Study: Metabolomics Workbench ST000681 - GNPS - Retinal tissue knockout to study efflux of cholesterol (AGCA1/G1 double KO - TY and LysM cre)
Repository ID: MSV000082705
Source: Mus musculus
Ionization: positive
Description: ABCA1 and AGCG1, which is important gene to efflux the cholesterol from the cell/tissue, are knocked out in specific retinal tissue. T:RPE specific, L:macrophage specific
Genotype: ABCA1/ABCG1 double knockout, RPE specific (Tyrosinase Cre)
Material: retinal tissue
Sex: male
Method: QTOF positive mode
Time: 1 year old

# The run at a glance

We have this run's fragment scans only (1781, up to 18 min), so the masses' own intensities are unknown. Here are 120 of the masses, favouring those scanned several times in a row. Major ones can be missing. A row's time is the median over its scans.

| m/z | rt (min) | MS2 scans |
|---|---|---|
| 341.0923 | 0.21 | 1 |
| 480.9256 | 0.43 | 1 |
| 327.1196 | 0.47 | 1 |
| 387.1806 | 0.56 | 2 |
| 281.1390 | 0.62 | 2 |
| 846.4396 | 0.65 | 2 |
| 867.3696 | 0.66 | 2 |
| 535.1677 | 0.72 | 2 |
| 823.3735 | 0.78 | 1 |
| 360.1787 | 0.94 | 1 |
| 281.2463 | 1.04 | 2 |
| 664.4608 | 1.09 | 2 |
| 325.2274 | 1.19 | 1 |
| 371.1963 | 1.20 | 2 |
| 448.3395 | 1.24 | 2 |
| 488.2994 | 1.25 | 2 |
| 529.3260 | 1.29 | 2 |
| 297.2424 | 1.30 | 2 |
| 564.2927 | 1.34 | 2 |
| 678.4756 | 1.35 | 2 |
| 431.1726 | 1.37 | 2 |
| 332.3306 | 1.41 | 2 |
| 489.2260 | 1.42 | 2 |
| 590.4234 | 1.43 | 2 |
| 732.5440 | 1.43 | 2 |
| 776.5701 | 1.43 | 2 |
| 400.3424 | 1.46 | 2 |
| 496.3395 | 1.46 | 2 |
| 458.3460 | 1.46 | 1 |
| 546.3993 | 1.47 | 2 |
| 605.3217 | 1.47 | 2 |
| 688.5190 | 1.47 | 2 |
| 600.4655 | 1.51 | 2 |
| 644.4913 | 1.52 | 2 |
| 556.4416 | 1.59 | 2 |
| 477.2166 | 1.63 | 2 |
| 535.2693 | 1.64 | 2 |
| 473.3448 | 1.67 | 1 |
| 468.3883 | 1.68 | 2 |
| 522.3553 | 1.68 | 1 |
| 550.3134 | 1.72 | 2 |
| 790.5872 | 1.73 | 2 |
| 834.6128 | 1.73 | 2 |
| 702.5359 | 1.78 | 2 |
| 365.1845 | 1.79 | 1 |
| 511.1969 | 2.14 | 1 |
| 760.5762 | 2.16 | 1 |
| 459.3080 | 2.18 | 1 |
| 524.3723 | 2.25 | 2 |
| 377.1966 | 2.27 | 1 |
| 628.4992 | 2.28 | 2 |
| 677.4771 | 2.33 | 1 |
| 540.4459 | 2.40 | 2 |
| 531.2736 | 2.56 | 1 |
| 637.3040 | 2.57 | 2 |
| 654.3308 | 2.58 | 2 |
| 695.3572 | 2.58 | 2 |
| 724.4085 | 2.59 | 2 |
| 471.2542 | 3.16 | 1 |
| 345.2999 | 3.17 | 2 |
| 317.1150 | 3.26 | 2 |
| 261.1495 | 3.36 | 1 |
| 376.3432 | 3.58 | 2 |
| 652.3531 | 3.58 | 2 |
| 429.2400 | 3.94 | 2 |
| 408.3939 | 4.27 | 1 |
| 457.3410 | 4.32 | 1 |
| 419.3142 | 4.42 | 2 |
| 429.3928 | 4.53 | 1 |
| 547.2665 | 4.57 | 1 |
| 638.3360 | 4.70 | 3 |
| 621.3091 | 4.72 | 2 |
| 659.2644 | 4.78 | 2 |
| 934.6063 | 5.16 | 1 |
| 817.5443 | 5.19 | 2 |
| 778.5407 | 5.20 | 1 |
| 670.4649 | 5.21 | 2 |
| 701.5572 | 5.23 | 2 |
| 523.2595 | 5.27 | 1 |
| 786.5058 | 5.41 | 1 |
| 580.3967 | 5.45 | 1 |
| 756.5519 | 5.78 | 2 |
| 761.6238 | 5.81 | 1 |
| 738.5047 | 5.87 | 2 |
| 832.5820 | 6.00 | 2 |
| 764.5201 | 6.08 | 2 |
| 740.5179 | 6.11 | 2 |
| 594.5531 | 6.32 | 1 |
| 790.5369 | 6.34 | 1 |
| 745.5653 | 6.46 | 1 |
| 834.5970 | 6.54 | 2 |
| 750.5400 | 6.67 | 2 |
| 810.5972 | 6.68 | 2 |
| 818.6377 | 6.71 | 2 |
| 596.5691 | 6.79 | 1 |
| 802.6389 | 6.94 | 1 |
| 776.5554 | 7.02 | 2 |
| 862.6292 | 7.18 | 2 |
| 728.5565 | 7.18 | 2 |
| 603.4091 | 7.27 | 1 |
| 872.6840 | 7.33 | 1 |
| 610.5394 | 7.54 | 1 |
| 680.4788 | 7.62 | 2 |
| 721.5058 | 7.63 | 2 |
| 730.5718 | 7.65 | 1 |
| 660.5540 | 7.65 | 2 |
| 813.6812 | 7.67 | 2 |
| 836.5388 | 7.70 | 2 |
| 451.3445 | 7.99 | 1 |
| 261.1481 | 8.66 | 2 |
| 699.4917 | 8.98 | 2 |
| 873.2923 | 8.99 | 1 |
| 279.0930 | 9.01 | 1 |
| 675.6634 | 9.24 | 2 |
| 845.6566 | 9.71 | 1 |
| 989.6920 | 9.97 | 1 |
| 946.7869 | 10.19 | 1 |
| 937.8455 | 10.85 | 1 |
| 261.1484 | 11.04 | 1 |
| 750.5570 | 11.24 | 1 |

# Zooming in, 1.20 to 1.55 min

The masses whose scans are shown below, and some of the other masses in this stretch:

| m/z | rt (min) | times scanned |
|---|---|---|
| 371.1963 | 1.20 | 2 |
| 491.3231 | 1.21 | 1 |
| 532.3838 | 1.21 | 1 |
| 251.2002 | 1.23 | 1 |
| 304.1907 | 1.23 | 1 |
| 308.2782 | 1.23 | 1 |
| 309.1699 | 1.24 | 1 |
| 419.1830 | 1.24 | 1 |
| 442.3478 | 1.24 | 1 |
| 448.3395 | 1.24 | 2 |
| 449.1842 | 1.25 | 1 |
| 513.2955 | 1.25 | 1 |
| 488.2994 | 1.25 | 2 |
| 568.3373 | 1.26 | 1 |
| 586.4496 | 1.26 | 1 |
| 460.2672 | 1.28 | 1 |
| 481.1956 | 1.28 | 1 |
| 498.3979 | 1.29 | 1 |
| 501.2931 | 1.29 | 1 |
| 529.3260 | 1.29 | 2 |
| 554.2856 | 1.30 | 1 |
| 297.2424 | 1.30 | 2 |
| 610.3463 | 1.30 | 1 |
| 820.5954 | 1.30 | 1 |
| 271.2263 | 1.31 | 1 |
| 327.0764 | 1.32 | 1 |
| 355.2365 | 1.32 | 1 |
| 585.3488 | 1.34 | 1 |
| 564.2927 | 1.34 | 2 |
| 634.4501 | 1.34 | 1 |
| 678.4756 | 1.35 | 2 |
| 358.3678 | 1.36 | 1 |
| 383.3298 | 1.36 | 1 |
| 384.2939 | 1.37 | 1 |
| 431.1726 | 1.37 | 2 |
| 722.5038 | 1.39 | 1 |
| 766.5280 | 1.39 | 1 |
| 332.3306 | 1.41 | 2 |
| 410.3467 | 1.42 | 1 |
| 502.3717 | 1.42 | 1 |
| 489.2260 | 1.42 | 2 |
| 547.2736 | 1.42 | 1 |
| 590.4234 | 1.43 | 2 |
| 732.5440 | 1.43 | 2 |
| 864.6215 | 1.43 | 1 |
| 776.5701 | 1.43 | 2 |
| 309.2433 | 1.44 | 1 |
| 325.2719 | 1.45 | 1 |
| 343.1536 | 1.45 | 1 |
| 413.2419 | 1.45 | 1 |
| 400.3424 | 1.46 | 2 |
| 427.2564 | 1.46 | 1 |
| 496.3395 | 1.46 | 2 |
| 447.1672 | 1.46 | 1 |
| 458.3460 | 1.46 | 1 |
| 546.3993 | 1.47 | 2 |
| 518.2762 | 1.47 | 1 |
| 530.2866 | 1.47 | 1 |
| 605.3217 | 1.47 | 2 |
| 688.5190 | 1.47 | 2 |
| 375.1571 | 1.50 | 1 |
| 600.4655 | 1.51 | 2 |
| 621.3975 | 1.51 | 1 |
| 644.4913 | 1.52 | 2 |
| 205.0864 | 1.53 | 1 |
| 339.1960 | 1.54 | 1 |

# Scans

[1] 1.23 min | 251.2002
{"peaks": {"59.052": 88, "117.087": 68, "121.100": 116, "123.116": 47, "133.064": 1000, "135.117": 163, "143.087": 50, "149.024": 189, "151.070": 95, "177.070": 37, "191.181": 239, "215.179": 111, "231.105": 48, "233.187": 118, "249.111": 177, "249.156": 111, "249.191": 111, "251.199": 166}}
Ion C16H27O2+, likely [M+H]+ of C16H26O2; structure open.
Fragment ions: 121.100 = C9H13+; 123.116 = C9H15+; 133.064 = C9H9O+; 135.117 = C10H15+; 191.181 = C14H23+ (C2H4O2 lost); 215.179 = C16H23+ (2 H2O lost); 251.199 = C16H27O2+ precursor
Possible structures for C16H26O2 [M+H]+ (probability): Sclareolide, CC1(C)CCCC2(C)C1CCC1(C)OC(=O)CC12: 20%; CC1CCC2C(C)(C)CCCC23OC(=O)CC13C: 6%; CC1CCC2C(C)(C)CCCC23CC(=O)OC13C: 6%; none of these: 68%

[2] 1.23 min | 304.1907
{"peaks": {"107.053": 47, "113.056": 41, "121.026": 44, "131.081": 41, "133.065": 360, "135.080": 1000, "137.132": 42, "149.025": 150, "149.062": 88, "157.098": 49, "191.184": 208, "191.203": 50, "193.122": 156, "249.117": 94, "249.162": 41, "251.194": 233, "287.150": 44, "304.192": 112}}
The ion is C18H26NO3+.
Fragment ions: 133.065 = C9H9O+; 135.080 = C9H11O+; 137.132 = C10H17+; 149.025 = C8H5O3+; 193.122 = C12H17O2+; 304.192 = C18H26NO3+ precursor

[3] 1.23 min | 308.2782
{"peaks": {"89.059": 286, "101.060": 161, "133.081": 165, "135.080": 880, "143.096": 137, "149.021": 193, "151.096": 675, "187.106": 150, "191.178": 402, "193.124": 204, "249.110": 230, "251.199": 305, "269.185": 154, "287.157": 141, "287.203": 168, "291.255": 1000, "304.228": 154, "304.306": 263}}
Losses from the precursor: NH3 to 291.255. Low-mass fragments fit 89.059 C4H9O2+. Commonly read as 89.059 (polyethylene glycol unit), though other structures fit.

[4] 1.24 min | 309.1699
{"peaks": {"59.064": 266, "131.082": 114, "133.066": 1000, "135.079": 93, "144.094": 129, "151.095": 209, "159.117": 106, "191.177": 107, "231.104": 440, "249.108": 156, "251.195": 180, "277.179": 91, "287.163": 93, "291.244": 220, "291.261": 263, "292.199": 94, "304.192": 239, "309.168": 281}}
Low-mass fragments fit 159.117 C12H15+. Formula candidates: C17H25O5+, score 0.14.

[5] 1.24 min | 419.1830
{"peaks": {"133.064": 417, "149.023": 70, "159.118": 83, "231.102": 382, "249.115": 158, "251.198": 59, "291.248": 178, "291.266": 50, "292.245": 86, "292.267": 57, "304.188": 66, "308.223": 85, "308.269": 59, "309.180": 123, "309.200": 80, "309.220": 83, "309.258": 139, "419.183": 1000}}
Low-mass fragments fit 159.118 C12H15+.

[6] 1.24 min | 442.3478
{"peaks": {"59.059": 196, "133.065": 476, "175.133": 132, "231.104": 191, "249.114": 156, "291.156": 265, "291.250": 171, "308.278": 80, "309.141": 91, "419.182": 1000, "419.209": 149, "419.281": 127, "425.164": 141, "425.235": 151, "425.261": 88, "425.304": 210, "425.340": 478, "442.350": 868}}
Low-mass fragments fit 59.059 C2H7N2+.

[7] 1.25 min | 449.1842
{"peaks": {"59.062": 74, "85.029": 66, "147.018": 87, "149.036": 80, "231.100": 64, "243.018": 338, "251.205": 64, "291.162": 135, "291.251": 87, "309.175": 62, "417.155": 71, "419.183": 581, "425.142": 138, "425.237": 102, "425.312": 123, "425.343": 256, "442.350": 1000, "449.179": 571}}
Low-mass fragments fit 85.029 C4H5O2+, 59.062 C2H7N2+.

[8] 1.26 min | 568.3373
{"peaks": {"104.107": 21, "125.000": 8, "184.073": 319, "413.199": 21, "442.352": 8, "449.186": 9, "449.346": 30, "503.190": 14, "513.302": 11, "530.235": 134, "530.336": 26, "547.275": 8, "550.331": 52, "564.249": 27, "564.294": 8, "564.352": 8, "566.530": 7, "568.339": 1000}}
[M+H]+ of LPC 22:6, C30H50NO7P (rule-based lipid annotation).
Fragment ions: 104.107 = C5H14NO+; 184.073 = C5H15NO4P+; 550.331 = C30H49NO6P+ (H2O lost); 568.339 = C30H51NO7P+ precursor

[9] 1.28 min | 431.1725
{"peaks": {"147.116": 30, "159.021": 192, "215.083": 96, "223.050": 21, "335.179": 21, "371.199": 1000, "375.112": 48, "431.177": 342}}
Formula candidates: C21H27N4O4S+, score 0.09.

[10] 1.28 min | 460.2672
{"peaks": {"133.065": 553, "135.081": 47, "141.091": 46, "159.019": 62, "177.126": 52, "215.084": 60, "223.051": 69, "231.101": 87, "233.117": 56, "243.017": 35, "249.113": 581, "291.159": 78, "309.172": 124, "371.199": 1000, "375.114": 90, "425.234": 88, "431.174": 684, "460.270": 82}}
Best ion formula, uncertain: C26H38NO6+.
Fragment ions: 133.065 = C9H9O+; 135.081 = C9H11O+; 141.091 = C8H13O2+; 231.101 = C14H15O3+; 233.117 = C14H17O3+; 249.113 = C14H17O4+; 291.159 = C17H23O4+; 309.172 = C17H25O5+; 371.199 = C26H27O2+; 425.234 = C26H33O5+ (H2O + NH3 lost); 460.270 = C26H38NO6+ precursor

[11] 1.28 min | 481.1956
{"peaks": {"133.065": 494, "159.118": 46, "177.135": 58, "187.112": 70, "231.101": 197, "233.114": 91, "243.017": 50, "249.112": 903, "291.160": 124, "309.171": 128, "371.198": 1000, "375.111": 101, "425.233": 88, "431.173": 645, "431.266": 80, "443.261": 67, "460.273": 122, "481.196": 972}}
Formula candidates: C26H29N2O7+, score 0.13.

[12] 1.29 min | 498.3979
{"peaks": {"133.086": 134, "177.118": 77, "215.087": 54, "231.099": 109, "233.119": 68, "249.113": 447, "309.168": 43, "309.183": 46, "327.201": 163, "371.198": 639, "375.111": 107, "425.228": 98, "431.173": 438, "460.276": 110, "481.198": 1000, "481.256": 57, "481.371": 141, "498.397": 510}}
Best ion formula, uncertain: C25H56NO8+. The call may need more than this one scan. Much of the strong signal is not assigned to this ion.

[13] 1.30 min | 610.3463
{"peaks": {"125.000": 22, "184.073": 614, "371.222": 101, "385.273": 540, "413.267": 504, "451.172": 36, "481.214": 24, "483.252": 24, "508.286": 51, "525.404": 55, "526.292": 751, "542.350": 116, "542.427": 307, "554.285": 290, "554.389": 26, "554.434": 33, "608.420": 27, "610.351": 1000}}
phosphatidylcholine; PC 24:6; C32H52NO8P; [M+H]+.
Fragment ions: 184.073 = C5H15NO4P+; 508.286 = C27H43NO6P+; 526.292 = C27H45NO7P+ (C5H8O lost); 554.285 = C28H45NO8P+ (C4H8 lost); 610.351 = C32H53NO8P+ precursor

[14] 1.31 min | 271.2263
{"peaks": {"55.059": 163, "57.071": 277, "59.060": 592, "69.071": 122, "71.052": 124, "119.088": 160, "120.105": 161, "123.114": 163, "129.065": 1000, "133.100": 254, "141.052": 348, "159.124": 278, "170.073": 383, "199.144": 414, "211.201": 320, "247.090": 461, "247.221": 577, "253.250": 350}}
Low-mass fragments fit 69.071 C5H9+, 59.060 C2H7N2+, 57.071 C4H9+.

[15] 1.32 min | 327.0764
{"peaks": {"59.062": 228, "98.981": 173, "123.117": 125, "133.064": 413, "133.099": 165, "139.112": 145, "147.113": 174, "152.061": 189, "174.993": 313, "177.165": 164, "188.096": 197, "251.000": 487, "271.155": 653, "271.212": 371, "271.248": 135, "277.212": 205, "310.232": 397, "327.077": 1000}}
Low-mass fragments fit 123.117 C9H15+.

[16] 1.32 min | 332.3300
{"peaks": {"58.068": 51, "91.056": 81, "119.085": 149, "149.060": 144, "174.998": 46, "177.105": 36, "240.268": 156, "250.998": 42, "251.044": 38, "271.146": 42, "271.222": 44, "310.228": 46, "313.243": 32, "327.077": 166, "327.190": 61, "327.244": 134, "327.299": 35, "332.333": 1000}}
Best ion formula, uncertain: C23H42N+.

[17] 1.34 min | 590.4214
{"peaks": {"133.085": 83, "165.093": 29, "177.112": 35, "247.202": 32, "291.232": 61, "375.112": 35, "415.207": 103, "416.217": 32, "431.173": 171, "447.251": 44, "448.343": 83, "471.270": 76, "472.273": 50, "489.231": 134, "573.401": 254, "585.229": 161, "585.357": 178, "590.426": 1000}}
Best ion formula, uncertain: C31H60NO9+. A better scan would help confirm this.

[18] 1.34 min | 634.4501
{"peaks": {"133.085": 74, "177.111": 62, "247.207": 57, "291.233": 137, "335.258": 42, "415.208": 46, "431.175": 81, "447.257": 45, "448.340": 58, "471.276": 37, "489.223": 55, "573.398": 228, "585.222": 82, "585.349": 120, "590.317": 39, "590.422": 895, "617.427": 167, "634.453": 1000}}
Best ion formula, uncertain: C33H64NO10+. A better scan would help confirm this.

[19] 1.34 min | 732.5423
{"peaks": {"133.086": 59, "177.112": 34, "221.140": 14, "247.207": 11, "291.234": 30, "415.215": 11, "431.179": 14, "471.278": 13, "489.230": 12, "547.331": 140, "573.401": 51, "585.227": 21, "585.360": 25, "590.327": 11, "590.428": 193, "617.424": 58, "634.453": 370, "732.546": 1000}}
Best ion formula, uncertain: C36H78NO13+. A better scan would help confirm this.
Fragment ions: 133.086 = C6H13O3+; 177.112 = C8H17O4+; 291.234 = C19H31O2+; 547.331 = C24H51O13+; 634.453 = C33H64NO10+; 732.546 = C36H78NO13+ precursor

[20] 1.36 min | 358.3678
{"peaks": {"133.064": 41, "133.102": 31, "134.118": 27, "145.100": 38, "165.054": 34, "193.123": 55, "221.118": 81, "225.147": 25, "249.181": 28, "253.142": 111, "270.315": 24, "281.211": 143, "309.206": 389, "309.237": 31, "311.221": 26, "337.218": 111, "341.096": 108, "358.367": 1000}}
Low-mass fragments fit 134.118 C6H16NO2+, 133.102 C10H13+.

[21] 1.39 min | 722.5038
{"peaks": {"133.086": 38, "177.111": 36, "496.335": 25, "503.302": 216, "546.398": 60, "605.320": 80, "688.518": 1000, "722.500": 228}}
Best ion formula, uncertain: C37H72NO12+. A better scan would help confirm this. Much of the strong signal is not assigned to this ion.

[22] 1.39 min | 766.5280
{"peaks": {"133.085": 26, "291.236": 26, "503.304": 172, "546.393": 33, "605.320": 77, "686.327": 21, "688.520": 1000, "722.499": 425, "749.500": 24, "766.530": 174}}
Best ion formula, uncertain: C39H76NO13+. A better scan would help confirm this.

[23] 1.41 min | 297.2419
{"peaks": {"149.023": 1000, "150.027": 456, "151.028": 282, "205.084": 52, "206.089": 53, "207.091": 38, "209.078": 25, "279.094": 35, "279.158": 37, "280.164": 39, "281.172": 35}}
Best ion formula, uncertain: C18H33O3+. A better scan would help confirm this.

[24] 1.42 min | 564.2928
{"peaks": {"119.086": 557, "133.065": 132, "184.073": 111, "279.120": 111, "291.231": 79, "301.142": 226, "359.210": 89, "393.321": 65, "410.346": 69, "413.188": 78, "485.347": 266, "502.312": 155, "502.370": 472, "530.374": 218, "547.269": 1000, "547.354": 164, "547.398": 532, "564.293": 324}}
Losses from the precursor: NH3 to 547.269. Low-mass fragments fit 119.086 C9H11+.

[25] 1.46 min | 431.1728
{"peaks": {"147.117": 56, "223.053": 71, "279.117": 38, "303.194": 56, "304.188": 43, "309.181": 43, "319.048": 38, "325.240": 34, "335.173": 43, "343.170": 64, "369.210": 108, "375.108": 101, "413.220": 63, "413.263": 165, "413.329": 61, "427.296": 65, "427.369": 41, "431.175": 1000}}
Low-mass fragments fit 147.117 C11H15+.

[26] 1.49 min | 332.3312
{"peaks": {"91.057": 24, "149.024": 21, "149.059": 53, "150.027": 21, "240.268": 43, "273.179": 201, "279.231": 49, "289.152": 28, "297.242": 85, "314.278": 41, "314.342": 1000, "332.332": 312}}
Best ion formula, uncertain: C23H42N+. Much of the strong signal is not assigned to this ion.

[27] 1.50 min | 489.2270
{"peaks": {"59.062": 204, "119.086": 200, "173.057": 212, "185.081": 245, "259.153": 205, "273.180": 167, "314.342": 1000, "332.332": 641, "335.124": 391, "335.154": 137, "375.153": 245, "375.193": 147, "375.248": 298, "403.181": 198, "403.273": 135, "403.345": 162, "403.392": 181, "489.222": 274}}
Low-mass fragments fit 119.086 C9H11+.

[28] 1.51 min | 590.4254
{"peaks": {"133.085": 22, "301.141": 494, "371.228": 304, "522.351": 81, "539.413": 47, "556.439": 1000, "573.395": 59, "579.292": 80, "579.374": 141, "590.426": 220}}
Best ion formula, uncertain: C31H60NO9+. A better scan would help confirm this. Much of the strong signal is not assigned to this ion.

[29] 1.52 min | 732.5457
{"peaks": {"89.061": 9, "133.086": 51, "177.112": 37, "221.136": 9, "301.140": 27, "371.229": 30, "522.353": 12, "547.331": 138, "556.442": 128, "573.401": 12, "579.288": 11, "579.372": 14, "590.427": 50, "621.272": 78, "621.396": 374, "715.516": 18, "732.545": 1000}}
Best ion formula, uncertain: C36H78NO13+.

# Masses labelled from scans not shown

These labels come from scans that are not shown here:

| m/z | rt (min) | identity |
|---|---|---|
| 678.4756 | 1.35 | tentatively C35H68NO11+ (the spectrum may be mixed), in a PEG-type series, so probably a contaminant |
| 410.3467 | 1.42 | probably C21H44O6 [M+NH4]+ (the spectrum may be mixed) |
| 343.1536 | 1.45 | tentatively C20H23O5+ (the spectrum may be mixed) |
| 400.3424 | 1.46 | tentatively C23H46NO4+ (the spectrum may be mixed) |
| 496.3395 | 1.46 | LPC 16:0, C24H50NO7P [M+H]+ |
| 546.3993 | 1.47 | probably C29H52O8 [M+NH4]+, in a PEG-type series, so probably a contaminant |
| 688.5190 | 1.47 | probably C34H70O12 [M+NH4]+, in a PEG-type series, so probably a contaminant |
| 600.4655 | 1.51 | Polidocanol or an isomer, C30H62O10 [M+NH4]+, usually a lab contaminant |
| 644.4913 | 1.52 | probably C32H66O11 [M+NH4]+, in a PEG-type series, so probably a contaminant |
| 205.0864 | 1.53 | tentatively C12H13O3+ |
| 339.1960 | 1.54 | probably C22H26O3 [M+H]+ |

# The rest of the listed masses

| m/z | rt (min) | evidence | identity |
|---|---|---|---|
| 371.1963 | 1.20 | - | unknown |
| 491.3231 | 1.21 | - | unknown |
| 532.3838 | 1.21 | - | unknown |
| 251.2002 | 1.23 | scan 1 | probably C16H26O2 [M+H]+ |
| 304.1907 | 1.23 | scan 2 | C18H26NO3+ |
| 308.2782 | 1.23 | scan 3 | unknown |
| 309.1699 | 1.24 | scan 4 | unknown |
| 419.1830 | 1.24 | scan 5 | unknown |
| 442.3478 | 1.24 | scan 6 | unknown |
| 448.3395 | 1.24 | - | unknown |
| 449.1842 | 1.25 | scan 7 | unknown |
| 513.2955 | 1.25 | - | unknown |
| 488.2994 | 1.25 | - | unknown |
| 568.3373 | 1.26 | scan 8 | LPC 22:6, C30H50NO7P [M+H]+ |
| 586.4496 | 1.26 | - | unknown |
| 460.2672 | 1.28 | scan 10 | tentatively C26H38NO6+ |
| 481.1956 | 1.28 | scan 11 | unknown |
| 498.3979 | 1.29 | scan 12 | tentatively C25H56NO8+ (the spectrum may be mixed) |
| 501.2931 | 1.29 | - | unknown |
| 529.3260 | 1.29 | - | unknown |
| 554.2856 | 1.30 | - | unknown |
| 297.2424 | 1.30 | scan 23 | tentatively C18H33O3+ |
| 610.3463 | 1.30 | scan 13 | PC 24:6, C32H52NO8P [M+H]+ |
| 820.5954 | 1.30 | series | likely an ethoxylated polymer, one of a series 44.026 Da apart in neutral mass |
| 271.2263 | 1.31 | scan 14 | unknown |
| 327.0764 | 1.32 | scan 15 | unknown |
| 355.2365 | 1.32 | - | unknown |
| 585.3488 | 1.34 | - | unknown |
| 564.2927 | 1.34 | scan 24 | unknown |
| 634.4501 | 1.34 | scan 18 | tentatively C33H64NO10+, in a PEG-type series, so probably a contaminant |
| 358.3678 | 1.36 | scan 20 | unknown |
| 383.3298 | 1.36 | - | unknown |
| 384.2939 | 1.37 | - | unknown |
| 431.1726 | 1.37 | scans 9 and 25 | unknown |
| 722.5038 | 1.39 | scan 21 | tentatively C37H72NO12+ (the spectrum may be mixed), in a PEG-type series, so probably a contaminant |
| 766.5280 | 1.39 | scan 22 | tentatively C39H76NO13+, in a PEG-type series, so probably a contaminant |
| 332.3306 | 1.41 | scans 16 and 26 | tentatively C23H42N+ |
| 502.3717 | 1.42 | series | likely an ethoxylated polymer, one of a series 44.026 Da apart in neutral mass |
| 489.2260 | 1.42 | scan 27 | unknown |
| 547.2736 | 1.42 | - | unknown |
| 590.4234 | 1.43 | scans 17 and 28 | tentatively C31H60NO9+, in a PEG-type series, so probably a contaminant |
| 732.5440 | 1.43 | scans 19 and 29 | tentatively C36H78NO13+, in a PEG-type series, so probably a contaminant |
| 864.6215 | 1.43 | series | likely an ethoxylated polymer, one of a series 44.026 Da apart in neutral mass |
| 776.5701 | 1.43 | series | likely an ethoxylated polymer, one of a series 44.026 Da apart in neutral mass |
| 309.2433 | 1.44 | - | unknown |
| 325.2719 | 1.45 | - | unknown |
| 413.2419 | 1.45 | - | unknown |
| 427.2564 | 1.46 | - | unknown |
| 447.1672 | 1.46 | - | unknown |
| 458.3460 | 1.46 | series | likely an ethoxylated polymer, one of a series 44.026 Da apart in neutral mass |
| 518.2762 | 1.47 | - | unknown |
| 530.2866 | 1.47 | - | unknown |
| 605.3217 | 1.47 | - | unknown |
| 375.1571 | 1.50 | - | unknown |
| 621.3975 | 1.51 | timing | probably [M+K]+ of the molecule that gives 600.4655 (Polidocanol or an isomer), usually a lab contaminant |

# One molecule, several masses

- At 1.51 min, 2 masses probably come from one molecule, Polidocanol or an isomer (C30H62O10), usually a lab contaminant: 600.4655 [M+NH4]+ and 621.3975 [M+K]+.